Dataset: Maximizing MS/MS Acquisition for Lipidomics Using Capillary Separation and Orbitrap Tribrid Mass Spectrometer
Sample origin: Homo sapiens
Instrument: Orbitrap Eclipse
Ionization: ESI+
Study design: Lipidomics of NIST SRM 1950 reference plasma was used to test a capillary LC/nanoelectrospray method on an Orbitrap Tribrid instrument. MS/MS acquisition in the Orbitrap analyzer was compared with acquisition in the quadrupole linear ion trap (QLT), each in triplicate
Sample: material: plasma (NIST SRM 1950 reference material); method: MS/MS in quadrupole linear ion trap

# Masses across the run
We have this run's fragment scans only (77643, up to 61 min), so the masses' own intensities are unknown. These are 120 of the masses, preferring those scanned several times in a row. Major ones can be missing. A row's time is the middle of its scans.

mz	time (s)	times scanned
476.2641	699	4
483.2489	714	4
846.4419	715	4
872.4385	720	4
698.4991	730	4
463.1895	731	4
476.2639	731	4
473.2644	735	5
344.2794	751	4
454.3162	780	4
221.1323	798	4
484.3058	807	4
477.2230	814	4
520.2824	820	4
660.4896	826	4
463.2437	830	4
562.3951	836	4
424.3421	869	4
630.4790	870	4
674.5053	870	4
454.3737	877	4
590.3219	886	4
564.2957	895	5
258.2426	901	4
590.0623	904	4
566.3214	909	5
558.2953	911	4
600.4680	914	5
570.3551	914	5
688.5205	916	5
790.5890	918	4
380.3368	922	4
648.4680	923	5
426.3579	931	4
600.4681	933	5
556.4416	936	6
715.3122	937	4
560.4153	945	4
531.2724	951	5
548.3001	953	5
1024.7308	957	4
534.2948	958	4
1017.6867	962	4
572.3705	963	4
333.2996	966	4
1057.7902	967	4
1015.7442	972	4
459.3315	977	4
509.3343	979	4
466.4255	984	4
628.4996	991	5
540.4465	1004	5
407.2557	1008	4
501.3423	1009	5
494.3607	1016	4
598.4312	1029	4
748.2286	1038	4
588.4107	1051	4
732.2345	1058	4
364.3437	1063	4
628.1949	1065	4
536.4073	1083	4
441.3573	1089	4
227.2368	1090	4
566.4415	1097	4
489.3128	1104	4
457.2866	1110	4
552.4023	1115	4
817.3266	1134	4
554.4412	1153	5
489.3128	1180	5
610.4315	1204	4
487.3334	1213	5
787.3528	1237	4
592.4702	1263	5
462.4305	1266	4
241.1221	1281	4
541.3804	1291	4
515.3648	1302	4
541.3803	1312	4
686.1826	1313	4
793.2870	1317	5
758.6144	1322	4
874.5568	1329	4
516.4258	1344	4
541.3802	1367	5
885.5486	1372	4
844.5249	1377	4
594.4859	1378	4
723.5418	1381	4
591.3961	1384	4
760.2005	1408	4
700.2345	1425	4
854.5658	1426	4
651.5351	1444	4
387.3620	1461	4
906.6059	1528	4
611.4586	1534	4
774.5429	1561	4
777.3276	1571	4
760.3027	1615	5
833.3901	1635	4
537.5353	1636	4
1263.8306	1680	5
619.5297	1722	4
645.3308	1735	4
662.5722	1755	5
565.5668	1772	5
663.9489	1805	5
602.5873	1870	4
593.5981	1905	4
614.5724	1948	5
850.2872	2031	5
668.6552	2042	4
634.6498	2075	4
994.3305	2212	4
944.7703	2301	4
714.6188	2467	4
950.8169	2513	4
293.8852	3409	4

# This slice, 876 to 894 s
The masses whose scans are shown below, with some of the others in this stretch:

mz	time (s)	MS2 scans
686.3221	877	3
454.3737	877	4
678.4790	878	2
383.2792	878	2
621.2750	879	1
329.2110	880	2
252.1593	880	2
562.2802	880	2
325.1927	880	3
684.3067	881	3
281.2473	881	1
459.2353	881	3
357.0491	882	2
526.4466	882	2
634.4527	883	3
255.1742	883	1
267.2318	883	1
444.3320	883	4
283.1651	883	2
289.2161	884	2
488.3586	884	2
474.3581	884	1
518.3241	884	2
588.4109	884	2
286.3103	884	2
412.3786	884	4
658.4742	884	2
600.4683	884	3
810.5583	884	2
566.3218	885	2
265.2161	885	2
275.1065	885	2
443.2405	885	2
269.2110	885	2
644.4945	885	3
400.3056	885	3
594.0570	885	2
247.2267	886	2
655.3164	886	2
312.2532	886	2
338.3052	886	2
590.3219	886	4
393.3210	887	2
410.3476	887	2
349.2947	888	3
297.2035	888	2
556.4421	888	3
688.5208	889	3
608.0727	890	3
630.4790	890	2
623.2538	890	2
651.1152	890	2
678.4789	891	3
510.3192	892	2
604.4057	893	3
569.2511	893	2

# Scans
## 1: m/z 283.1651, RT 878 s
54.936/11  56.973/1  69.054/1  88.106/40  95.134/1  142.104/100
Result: Best ion formula, uncertain: C14H23N2O4+. A better scan would help confirm this. Much of the strong signal is not assigned to this ion.

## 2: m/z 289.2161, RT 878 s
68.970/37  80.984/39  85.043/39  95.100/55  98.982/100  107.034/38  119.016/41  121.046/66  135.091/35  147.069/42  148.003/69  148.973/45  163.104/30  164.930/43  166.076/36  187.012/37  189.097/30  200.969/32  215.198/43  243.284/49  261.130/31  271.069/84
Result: No confident match or formula.

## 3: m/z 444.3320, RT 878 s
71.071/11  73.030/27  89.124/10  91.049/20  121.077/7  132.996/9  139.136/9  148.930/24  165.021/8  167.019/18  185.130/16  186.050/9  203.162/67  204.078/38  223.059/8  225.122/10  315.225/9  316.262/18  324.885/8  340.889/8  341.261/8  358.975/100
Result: Composition C24H46NO6+; not identified further. A better scan would help confirm this. Much of the strong signal is not assigned to this ion.

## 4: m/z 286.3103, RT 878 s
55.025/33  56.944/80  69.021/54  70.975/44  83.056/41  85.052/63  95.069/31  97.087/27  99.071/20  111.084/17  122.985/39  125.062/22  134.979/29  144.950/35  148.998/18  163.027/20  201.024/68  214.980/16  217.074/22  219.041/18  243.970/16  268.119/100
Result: Best ion formula, uncertain: C18H40NO+. Much of the strong signal is not assigned to this ion.

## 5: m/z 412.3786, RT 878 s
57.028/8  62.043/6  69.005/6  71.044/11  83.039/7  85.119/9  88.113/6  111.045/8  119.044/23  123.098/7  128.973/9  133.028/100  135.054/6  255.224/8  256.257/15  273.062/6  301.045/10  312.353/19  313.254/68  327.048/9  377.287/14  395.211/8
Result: Best ion formula, uncertain: C25H50NO3+. Much of the strong signal is not assigned to this ion.

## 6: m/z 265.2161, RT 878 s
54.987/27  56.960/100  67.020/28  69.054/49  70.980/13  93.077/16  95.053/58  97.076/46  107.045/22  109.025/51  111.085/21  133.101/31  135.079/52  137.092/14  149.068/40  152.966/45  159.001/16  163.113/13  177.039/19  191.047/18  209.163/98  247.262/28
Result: No annotation.

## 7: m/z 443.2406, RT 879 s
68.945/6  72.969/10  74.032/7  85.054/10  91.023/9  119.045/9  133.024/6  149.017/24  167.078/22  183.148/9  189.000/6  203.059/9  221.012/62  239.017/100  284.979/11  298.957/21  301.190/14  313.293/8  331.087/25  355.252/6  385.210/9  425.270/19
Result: Best ion formula, uncertain: C24H36NaO6+. A better scan would help confirm this.

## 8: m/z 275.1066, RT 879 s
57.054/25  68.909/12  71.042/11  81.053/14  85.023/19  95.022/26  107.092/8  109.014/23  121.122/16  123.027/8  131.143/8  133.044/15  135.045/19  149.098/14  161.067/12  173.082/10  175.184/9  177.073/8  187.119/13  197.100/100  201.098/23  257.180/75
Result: Composition C19H15O2+; not identified further. A better scan would help confirm this. Much of the strong signal is not assigned to this ion.

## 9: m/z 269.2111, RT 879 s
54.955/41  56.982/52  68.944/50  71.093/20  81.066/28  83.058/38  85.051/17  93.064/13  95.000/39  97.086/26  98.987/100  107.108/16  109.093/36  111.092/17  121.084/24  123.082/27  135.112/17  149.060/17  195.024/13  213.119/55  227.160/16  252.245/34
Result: Best ion formula, uncertain: C16H29O3+. A better scan would help confirm this. Much of the strong signal is not assigned to this ion.

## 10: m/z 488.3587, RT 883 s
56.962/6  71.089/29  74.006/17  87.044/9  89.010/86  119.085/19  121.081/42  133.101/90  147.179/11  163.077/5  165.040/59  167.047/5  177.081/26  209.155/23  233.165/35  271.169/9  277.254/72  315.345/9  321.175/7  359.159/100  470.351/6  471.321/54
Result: Composition C26H50NO7+; not identified further. A better scan would help confirm this.

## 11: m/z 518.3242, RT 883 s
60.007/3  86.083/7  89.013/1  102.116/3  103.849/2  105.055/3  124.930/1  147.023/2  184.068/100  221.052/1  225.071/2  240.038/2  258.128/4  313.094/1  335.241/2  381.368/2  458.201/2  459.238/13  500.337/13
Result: Best ion formula, uncertain: C26H49NO7P+. Much of the strong signal is not assigned to this ion.

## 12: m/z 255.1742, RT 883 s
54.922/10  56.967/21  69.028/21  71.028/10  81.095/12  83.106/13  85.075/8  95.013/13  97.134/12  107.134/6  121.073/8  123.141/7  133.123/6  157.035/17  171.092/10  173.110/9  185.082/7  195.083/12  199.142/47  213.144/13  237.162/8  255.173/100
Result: Mass differences fit H2O to 237.162.

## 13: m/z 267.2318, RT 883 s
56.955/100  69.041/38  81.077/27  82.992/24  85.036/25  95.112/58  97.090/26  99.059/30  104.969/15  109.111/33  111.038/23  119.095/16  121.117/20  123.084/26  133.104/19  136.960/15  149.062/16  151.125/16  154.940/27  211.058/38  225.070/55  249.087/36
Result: Best ion formula, uncertain: C17H31O2+. Much of the strong signal is not assigned to this ion.

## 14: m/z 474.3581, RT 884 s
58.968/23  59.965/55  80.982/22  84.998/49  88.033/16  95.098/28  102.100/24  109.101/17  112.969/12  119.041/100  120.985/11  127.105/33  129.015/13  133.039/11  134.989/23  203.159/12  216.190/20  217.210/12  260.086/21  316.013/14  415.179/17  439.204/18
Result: Best ion formula, uncertain: C29H48NO4+.

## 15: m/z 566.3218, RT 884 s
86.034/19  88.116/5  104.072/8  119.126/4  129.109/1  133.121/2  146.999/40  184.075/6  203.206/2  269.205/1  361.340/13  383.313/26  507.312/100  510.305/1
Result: Composition C28H50NNaO7P+; not identified further. A better scan would help confirm this.

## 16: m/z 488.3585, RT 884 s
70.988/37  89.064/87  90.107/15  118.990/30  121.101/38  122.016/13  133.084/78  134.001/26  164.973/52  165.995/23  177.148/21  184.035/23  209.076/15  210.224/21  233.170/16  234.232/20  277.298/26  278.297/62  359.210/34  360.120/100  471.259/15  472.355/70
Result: Composition C26H50NO7+; not identified further. A better scan would help confirm this. Much of the strong signal is not assigned to this ion.

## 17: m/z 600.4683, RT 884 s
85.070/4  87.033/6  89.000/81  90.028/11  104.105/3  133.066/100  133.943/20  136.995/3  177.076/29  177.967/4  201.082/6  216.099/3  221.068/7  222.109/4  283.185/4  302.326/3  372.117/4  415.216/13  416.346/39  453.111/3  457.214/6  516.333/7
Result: Composition C30H66NO10+; not identified further. A better scan would help confirm this.

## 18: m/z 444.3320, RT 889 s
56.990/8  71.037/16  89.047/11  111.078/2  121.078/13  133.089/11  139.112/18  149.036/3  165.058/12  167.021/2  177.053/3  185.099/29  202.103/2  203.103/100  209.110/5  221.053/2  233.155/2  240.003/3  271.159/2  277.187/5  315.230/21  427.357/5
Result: Composition C24H46NO6+; not identified further. A better scan would help confirm this. Much of the strong signal is not assigned to this ion.

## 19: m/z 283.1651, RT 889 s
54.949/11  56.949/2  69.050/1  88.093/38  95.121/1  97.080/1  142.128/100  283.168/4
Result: Best ion formula, uncertain: C14H23N2O4+. A better scan would help confirm this. Much of the strong signal is not assigned to this ion.

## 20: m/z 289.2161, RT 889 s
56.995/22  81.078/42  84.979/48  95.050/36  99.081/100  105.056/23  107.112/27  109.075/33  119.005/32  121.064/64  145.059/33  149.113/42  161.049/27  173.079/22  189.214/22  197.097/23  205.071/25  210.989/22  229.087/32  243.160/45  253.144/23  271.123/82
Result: Best ion formula, uncertain: C19H29O2+.

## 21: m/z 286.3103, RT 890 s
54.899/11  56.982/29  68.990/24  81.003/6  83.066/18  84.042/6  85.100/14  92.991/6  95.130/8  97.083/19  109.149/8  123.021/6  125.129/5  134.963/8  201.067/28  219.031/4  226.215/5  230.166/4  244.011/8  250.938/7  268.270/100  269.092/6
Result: Best ion formula, uncertain: C18H40NO+. Much of the strong signal is not assigned to this ion.

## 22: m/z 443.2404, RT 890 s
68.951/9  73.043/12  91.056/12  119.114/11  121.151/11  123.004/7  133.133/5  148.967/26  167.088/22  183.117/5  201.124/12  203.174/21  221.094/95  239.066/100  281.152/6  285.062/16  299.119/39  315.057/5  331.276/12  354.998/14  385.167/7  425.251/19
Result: Best ion formula, uncertain: C24H36NaO6+.

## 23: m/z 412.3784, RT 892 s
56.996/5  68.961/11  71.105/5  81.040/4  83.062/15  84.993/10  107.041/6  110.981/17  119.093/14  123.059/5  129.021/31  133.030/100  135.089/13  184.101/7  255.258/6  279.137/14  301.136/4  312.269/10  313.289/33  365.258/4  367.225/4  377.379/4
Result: Composition C25H50NO3+; not identified further. A better scan would help confirm this. Much of the strong signal is not assigned to this ion.

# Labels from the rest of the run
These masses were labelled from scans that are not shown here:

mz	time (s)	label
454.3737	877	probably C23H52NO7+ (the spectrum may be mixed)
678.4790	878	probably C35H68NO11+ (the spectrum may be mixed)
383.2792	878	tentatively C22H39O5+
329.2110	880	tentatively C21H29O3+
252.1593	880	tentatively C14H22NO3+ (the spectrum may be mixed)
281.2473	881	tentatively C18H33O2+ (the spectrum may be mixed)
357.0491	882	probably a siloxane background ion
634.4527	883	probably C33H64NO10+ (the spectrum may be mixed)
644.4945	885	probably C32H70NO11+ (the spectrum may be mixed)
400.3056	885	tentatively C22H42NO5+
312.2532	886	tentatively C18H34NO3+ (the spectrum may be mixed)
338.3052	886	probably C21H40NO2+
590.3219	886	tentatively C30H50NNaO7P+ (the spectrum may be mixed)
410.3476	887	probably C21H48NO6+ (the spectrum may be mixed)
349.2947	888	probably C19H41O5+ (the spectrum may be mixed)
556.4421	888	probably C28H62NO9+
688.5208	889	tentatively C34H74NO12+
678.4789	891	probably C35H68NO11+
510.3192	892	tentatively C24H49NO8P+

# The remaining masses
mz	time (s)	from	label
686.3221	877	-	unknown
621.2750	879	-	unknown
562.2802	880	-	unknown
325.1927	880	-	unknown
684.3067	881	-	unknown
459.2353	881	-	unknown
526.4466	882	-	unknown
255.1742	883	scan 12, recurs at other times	unknown (perhaps background, or a peak's tail)
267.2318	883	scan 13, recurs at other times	tentatively C17H31O2+ (the spectrum may be mixed) (perhaps background, or a peak's tail)
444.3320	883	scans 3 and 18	probably C24H46NO6+ (the spectrum may be mixed)
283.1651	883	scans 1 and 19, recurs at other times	tentatively C14H23N2O4+ (the spectrum may be mixed) (perhaps background, or a peak's tail)
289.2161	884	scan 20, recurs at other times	tentatively C19H29O2+ (perhaps background, or a peak's tail)
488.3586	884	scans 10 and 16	probably C26H50NO7+
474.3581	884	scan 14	tentatively C29H48NO4+
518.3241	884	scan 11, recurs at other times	tentatively C26H49NO7P+ (the spectrum may be mixed) (perhaps background, or a peak's tail)
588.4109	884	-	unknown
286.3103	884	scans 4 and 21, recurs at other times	tentatively C18H40NO+ (the spectrum may be mixed) (perhaps background, or a peak's tail)
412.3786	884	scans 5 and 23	tentatively C25H50NO3+ (the spectrum may be mixed)
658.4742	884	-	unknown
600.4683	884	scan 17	probably C30H66NO10+
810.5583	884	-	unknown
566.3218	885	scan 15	probably C28H50NNaO7P+
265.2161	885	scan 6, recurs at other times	unknown (perhaps background, or a peak's tail)
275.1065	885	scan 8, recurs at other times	probably C19H15O2+ (the spectrum may be mixed) (perhaps background, or a peak's tail)
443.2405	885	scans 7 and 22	tentatively C24H36NaO6+
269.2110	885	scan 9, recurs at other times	tentatively C16H29O3+ (the spectrum may be mixed) (perhaps background, or a peak's tail)
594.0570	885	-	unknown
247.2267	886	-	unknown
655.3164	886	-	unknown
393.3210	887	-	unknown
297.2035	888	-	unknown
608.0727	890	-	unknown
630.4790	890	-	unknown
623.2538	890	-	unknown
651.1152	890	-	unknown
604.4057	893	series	probably a PEG-type polymer or detergent, one of a series 44.026 Da apart in neutral mass
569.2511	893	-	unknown